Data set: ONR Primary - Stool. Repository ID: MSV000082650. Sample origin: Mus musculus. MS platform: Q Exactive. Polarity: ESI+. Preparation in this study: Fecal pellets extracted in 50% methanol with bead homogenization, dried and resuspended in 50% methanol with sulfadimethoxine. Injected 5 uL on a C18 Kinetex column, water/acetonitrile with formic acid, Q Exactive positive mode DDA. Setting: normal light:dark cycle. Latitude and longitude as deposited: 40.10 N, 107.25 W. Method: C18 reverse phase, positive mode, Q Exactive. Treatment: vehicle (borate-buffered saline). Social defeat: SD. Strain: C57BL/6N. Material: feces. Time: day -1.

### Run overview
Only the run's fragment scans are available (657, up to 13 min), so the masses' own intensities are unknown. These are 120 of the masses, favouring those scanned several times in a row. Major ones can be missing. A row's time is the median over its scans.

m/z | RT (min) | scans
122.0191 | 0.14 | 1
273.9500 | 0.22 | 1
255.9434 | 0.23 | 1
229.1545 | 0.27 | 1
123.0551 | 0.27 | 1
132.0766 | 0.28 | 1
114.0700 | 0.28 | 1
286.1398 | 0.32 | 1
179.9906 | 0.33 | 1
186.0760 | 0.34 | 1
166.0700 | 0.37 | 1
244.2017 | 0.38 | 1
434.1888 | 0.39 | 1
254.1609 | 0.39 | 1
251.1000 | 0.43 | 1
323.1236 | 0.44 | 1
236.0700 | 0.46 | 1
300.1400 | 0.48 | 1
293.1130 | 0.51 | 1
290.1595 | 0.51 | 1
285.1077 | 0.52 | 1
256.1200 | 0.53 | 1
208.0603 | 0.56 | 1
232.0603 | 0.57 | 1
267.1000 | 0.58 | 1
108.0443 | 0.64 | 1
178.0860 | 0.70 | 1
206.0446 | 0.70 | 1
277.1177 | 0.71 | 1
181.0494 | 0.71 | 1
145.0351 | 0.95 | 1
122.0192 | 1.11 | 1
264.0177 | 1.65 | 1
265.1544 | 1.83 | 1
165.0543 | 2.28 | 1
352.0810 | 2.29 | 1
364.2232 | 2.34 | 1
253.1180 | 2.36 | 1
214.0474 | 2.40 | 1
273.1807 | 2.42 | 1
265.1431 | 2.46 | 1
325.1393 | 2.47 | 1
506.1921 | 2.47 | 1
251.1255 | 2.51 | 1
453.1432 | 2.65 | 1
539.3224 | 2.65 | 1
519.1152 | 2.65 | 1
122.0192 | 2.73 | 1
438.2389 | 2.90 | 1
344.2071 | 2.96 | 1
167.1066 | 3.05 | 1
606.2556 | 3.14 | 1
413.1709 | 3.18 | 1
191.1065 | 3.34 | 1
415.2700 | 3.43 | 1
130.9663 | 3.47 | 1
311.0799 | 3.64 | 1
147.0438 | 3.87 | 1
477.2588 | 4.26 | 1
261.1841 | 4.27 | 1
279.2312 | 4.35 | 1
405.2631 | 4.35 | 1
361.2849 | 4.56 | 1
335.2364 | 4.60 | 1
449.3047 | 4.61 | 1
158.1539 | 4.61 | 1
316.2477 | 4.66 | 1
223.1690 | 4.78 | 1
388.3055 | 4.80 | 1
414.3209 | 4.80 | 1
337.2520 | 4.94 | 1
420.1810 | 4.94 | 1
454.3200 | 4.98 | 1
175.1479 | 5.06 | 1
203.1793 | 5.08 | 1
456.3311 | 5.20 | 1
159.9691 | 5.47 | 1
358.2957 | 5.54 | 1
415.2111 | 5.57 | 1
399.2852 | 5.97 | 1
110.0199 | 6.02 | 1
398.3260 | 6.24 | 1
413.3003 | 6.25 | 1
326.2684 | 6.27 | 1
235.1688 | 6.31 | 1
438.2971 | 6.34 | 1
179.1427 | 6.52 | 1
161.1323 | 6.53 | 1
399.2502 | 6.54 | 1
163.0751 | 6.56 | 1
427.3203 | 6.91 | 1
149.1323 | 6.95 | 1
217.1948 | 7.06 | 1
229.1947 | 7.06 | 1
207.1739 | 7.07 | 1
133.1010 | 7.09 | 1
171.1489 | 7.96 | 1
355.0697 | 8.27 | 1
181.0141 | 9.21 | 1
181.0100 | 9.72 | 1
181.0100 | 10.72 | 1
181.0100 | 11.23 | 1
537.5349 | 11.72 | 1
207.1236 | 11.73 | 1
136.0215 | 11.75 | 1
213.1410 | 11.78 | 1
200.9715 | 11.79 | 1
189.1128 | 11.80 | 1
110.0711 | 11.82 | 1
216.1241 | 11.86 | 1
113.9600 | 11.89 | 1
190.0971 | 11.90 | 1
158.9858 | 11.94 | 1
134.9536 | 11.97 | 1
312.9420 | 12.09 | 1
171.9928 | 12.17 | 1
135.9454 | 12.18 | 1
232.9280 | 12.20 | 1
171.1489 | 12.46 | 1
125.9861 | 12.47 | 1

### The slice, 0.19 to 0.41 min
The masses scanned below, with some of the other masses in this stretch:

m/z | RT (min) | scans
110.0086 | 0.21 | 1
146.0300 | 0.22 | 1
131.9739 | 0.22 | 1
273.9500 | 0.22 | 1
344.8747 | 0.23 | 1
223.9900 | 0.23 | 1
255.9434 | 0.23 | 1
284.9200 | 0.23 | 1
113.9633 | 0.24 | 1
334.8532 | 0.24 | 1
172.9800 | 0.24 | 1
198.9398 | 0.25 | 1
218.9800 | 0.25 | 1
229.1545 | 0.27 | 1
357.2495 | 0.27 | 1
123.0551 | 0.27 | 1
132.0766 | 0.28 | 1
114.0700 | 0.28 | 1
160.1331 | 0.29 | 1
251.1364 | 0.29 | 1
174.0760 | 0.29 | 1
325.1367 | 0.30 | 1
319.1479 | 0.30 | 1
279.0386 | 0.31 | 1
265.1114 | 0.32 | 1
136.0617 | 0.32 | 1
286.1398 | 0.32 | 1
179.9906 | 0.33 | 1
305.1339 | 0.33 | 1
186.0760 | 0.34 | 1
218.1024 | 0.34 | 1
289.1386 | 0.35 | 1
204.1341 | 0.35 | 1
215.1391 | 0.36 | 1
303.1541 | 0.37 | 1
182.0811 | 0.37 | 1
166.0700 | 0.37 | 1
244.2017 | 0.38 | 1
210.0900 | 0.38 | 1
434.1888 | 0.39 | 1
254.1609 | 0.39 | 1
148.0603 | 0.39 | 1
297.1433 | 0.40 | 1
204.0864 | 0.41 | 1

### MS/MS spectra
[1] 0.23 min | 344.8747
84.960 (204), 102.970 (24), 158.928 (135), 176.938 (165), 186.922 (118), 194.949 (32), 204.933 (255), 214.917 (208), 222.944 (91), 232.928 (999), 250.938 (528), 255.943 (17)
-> Reads as inorganic or metal-containing ion. (p = 0.80)

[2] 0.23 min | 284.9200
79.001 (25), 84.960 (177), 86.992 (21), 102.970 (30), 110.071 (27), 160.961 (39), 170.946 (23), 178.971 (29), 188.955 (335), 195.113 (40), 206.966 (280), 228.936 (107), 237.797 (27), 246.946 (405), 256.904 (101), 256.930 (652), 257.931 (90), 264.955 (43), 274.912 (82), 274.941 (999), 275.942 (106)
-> Reads as inorganic or metal-containing ion. (p = 0.80)

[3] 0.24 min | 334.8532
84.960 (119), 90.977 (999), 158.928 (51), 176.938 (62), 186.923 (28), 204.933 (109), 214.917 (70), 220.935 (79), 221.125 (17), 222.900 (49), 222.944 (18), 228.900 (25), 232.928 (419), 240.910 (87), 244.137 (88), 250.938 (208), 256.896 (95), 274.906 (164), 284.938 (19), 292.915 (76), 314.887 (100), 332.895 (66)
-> Reads as inorganic or metal-containing ion. (p = 0.65)

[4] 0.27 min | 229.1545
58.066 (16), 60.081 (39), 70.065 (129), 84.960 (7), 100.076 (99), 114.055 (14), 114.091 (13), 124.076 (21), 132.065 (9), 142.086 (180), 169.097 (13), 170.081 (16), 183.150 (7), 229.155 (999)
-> Ion formula C11H21N2O3+; adduct and structure open. (p = 0.99). Likely class: Carboxylic acids and derivatives.
Annotated peaks: 58.066 = C3H8N+; 60.081 = C3H10N+; 70.065 = C4H8N+; 100.076 = C5H10NO+; 114.055 = C5H8NO2+; 114.091 = C6H12NO+; 124.076 = C7H10NO+; 132.065 = C5H10NO3+ loss of C6H11N; 142.086 = C7H12NO2+ loss of C4H9NO; 169.097 = C8H13N2O2+ loss of C3H8O; 170.081 = C8H12NO3+ loss of C3H9N; 229.155 = C11H21N2O3+ (precursor)

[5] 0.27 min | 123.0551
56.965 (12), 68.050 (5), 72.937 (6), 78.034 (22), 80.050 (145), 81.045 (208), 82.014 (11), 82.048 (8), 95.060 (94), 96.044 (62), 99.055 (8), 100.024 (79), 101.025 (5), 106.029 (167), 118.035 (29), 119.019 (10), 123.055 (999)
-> Ion formula C6H7N2O+; adduct and structure open. (p = 1.00).
Annotated peaks: 78.034 = C5H4N+ loss of CH3NO; 80.050 = C5H6N+ loss of HNCO; 81.045 = C4H5N2+ loss of C2H2O; 95.060 = C5H7N2+ loss of CO; 96.044 = C5H6NO+ loss of HCN; 106.029 = C6H4NO+ loss of NH3; 123.055 = C6H7N2O+ (precursor)

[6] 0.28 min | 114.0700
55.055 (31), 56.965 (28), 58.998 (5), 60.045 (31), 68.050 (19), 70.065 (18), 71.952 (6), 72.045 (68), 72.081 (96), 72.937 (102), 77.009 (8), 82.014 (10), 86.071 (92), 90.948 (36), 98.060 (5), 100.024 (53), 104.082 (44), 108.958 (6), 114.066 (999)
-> By mass alone: 55.055 C4H7+.

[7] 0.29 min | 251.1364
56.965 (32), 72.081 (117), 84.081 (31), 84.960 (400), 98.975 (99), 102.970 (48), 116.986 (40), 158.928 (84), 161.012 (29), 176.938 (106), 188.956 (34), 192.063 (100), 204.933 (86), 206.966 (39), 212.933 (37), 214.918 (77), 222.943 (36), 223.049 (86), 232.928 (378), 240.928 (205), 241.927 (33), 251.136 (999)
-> Ion formula C11H20N2NaO3+; adduct and structure open. Another ion of the same compound would help confirm this.

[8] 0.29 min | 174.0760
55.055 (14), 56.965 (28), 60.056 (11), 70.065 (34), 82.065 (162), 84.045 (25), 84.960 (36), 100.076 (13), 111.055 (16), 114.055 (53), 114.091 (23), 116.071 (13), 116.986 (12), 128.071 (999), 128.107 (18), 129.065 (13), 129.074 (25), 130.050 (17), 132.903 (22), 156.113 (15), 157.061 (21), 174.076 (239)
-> Likely formula C7H11NO4 ([M+H]+, ion C7H12NO4+). (p = 0.95). Likely class: Carboxylic acids and derivatives.
Annotated peaks: 82.065 = C5H8N+ loss of C2H4O4; 114.055 = C5H8NO2+ loss of C2H4O2; 128.071 = C6H10NO2+ loss of CH2O2; 174.076 = C7H12NO4+ (precursor)
Candidates for C7H11NO4 [M+H]+, with the chance of each: 2,6-Piperidinedicarboxylic acid, O=C(O)C1CCCC(C(=O)O)N1 (14%); other (86%)

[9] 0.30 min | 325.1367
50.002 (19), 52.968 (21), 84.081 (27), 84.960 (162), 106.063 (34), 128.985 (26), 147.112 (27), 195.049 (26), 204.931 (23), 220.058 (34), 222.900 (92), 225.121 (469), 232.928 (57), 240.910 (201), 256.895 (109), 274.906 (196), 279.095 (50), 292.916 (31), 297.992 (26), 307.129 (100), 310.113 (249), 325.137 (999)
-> Best ion formula, uncertain: C13H22N2NaO6+.

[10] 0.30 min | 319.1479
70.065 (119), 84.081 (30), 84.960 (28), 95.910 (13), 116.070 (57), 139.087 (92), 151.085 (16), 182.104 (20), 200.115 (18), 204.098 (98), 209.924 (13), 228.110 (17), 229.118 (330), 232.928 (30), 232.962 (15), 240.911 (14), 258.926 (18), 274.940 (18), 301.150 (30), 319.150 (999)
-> By mass alone: 139.087 C7H11N2O+, 116.070 C5H10NO2+, 84.081 C5H10N+, 70.065 C4H8N+.

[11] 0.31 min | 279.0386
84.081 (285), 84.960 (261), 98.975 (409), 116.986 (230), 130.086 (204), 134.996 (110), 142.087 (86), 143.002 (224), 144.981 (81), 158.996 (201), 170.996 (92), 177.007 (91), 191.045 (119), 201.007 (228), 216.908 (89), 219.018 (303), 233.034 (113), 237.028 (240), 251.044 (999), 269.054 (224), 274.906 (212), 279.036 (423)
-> Likely calcium adduct ion: CaC8H15O8+. (p = 0.55)

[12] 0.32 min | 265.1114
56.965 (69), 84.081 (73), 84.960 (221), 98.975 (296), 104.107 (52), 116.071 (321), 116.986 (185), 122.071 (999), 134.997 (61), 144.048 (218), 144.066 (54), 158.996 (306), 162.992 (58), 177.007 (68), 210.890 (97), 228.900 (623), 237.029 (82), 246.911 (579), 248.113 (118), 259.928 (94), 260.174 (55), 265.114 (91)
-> Best ion formula, uncertain: C12H17N4OS+. Some main peaks are unassigned, so the spectrum may be mixed.

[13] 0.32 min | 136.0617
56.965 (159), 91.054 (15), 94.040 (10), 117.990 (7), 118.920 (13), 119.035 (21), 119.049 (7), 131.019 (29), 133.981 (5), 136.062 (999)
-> Ion formula C5H6N5+; adduct and structure open.

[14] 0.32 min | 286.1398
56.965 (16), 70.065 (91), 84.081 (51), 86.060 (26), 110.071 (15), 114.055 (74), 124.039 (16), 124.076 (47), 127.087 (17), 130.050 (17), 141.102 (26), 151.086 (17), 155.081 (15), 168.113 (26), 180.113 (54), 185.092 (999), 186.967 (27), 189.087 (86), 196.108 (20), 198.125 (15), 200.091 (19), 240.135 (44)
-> Ion formula C12H20N3O5+; adduct and structure open. (p = 0.99).
Annotated peaks: 70.065 = C4H8N+; 84.081 = C5H10N+; 114.055 = C5H8NO2+; 124.076 = C7H10NO+; 180.113 = C9H14N3O+; 185.092 = C8H13N2O3+; 189.087 = C7H13N2O4+ loss of C5H7NO; 240.135 = C11H18N3O3+ loss of CH2O2

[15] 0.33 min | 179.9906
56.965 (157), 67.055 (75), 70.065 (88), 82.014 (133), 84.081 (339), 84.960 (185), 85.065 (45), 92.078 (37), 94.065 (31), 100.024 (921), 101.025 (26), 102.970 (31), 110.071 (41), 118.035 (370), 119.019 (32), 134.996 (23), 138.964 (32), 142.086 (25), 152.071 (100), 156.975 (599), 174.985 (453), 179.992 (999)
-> Losses from the precursor: HPO3 to 100.024, H3PO4 to 82.014.

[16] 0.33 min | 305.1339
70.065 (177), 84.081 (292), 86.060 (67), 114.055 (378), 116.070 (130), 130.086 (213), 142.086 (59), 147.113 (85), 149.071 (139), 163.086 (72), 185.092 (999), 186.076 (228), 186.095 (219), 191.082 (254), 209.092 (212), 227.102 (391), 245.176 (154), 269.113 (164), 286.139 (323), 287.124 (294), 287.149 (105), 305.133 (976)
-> Likely formula C12H20N2O7 ([M+H]+, ion C12H21N2O7+). A better scan would help confirm this. (p = 0.91).
Annotated peaks: 70.065 = C4H8N+; 84.081 = C5H10N+; 86.060 = C4H8NO+; 114.055 = C5H8NO2+; 116.070 = C5H10NO2+; 130.086 = C6H12NO2+; 142.086 = C7H12NO2+; 147.113 = C6H15N2O2+; 149.071 = C8H9N2O+; 163.086 = C9H11N2O+; 185.092 = C8H13N2O3+; 186.076 = C8H12NO4+; 191.082 = C10H11N2O2+; 209.092 = C10H13N2O3+; 227.102 = C10H15N2O4+ loss of C2H6O3; 269.113 = C12H17N2O5+ loss of 2 H2O; 287.124 = C12H19N2O6+ loss of H2O; 305.133 = C12H21N2O7+ (precursor)
Candidates for C12H20N2O7 [M+H]+, with the chance of each: OCC(O)C(O)Cc1cncc(C(O)C(O)C(O)CO)n1 (8%); Deoxyfructosazine, OCC(O)C(O)Cc1cnc(C(O)C(O)C(O)CO)cn1 (5%); other (87%)

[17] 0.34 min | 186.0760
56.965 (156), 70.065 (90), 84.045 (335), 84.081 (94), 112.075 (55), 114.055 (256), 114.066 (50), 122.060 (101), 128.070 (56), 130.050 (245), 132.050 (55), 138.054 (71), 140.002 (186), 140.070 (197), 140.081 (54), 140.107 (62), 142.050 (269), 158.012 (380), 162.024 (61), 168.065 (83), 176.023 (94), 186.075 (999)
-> Likely formula C8H11NO4 ([M+H]+, ion C8H12NO4+). (p = 0.77).
Annotated peaks: 70.065 = C4H8N+; 84.045 = C4H6NO+; 84.081 = C5H10N+; 112.075 = C6H10NO+ loss of C2H2O3; 114.055 = C5H8NO2+ loss of C3H4O2; 122.060 = C7H8NO+ loss of CH2O2 + H2O; 128.070 = C6H10NO2+ loss of C2H2O2; 130.050 = C5H8NO3+ loss of C3H4O; 138.054 = C7H8NO2+ loss of CH4O2; 140.070 = C7H10NO2+ loss of CH2O2; 142.050 = C6H8NO3+ loss of C2H4O; 168.065 = C8H10NO3+ loss of H2O; 186.075 = C8H12NO4+ (precursor)

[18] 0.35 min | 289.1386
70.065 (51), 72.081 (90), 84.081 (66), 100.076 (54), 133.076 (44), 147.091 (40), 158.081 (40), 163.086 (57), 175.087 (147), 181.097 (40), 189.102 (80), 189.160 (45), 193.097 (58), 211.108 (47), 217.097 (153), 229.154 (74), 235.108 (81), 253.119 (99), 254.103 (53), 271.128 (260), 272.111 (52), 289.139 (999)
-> Likely formula C12H20N2O6 ([M+H]+, ion C12H21N2O6+). (p = 0.91).
Annotated peaks: 70.065 = C4H8N+; 72.081 = C4H10N+; 84.081 = C5H10N+; 100.076 = C5H10NO+; 133.076 = C8H9N2+; 147.091 = C9H11N2+; 158.081 = C7H12NO3+; 163.086 = C9H11N2O+; 175.087 = C10H11N2O+; 181.097 = C9H13N2O2+; 189.102 = C11H13N2O+; 189.160 = C9H21N2O2+ loss of C3O4; 193.097 = C10H13N2O2+; 211.108 = C10H15N2O3+ loss of C2H6O3; 217.097 = C12H13N2O2+; 235.108 = C12H15N2O3+ loss of 3 H2O; 253.119 = C12H17N2O4+ loss of 2 H2O; 254.103 = C12H16NO5+ loss of H2O + NH3; 271.128 = C12H19N2O5+ loss of H2O; 289.139 = C12H21N2O6+ (precursor)
Candidates for C12H20N2O6 [M+H]+, with the chance of each: 4-[6-(2,3,4-trihydroxybutyl)pyrazin-2-yl]butane-1,2,3-triol, OCC(O)C(O)Cc1cncc(CC(O)C(O)CO)n1 (8%); 4-[5-(2,3,4-trihydroxybutyl)pyrazin-2-yl]butane-1,2,3-triol, OCC(O)C(O)Cc1cnc(CC(O)C(O)CO)cn1 (in silico) (6%); 1-[5-(3,4-dihydroxybutyl)pyrazin-2-yl]butane-1,2,3,4-tetrol, OCC(O)CCc1cnc(C(O)C(O)C(O)CO)cn1 (5%); other (81%)

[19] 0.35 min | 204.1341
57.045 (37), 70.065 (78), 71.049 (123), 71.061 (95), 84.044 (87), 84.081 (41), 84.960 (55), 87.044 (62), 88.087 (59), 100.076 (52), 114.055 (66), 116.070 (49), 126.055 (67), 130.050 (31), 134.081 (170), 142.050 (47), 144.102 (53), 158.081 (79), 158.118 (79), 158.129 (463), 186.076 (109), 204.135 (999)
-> Best ion formula, uncertain: C8H18N3O3+. (p = 0.74).
Annotated peaks: 57.045 = C2H5N2+; 70.065 = C4H8N+; 71.049 = C4H7O+; 71.061 = C3H7N2+; 84.044 = C4H6NO+; 84.081 = C5H10N+; 87.044 = C4H7O2+; 88.087 = C3H10N3+; 100.076 = C5H10NO+; 114.055 = C5H8NO2+ loss of C3H10N2O; 116.070 = C5H10NO2+ loss of C3H8N2O; 126.055 = C6H8NO2+; 130.050 = C5H8NO3+ loss of C3H10N2; 134.081 = C5H12NO3+ loss of C3H6N2; 144.102 = C7H14NO2+ loss of CH4N2O; 158.081 = C7H12NO3+ loss of CH6N2; 158.129 = C7H16N3O+ loss of CH2O2; 204.135 = C8H18N3O3+ (precursor)

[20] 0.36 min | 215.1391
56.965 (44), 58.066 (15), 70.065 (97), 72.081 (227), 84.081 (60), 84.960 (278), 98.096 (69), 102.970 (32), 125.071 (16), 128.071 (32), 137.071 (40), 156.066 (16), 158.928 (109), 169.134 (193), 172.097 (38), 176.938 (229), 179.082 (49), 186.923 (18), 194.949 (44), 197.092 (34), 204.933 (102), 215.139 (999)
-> Best ion formula, uncertain: C10H19N2O3+.

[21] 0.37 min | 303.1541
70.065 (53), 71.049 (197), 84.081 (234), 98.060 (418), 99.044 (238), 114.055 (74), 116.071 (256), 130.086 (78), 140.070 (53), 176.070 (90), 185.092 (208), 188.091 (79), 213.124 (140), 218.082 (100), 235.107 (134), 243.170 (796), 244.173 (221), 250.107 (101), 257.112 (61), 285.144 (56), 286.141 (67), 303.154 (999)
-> Best ion formula, uncertain: C13H23N2O6+. (p = 0.64).
Annotated peaks: 70.065 = C4H8N+; 71.049 = C4H7O+; 84.081 = C5H10N+; 98.060 = C5H8NO+; 99.044 = C5H7O2+; 114.055 = C5H8NO2+; 116.071 = C5H10NO2+; 130.086 = C6H12NO2+; 140.070 = C7H10NO2+; 176.070 = C10H10NO2+; 185.092 = C8H13N2O3+; 188.091 = C8H14NO4+; 213.124 = C10H17N2O3+ loss of C3H6O3; 218.082 = C12H12NO3+; 235.107 = C12H15N2O3+; 250.107 = C13H16NO4+ loss of 2 H2O + NH3; 257.112 = C11H17N2O5+ loss of C2H6O; 285.144 = C13H21N2O5+ loss of H2O; 303.154 = C13H23N2O6+ (precursor)
Candidates for C13H22N2O6 [M+H]+, with the chance of each: Mycosporine glutaminol, COC1=C(NC(CO)CCC(N)=O)CC(O)(CO)CC1=O (11%); other (89%)

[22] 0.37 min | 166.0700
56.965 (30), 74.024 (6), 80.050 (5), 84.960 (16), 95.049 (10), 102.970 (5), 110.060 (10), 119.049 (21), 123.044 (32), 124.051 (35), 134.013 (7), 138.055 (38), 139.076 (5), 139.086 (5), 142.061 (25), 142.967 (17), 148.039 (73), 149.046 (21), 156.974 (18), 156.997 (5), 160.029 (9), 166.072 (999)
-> By mass alone: 80.050 C5H6N+, 74.024 C2H4NO2+.

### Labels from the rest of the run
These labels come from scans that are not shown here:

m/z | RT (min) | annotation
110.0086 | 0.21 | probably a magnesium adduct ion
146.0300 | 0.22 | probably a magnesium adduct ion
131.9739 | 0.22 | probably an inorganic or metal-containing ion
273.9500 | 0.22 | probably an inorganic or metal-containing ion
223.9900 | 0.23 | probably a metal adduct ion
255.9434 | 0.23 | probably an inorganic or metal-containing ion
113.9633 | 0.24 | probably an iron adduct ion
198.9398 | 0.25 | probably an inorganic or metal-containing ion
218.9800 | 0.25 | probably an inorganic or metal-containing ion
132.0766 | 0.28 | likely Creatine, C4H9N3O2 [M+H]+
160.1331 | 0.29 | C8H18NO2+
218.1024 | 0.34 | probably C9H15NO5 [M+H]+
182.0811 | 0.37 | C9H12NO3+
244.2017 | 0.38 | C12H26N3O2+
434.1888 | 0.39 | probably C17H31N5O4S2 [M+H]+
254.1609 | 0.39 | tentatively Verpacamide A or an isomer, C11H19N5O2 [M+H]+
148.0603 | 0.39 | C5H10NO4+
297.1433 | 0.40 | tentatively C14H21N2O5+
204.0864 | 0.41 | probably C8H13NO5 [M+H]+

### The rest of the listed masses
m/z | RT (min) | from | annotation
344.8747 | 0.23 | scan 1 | probably an inorganic or metal-containing ion
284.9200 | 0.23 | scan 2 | probably an inorganic or metal-containing ion
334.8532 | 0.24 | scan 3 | probably an inorganic or metal-containing ion
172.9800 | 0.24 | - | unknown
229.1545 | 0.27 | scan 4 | C11H21N2O3+
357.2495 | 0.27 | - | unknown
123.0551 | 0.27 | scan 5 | C6H7N2O+
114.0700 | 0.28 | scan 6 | unknown
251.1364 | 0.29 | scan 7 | probably C11H20N2NaO3+
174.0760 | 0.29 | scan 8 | probably C7H11NO4 [M+H]+
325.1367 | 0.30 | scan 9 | tentatively C13H22N2NaO6+
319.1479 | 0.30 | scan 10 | unknown
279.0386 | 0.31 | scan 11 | probably a calcium adduct ion
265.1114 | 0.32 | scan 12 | tentatively C12H17N4OS+ (the spectrum may be mixed)
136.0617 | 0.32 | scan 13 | probably C5H6N5+
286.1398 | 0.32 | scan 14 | C12H20N3O5+
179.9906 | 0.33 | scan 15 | unknown
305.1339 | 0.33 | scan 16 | probably C12H20N2O7 [M+H]+
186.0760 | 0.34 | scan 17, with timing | probably [M+H-H2O]+ of the molecule that gives 204.0864 (C8H13NO5)
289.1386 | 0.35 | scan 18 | probably C12H20N2O6 [M+H]+
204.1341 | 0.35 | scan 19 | tentatively C8H18N3O3+
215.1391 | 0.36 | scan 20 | tentatively C10H19N2O3+
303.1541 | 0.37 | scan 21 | tentatively C13H23N2O6+
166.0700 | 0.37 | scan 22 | unknown
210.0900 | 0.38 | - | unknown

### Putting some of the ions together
- At 0.41 min, 2 masses probably come from one molecule, C8H13NO5: 204.0864 [M+H]+ and 186.0760 [M+H-H2O]+.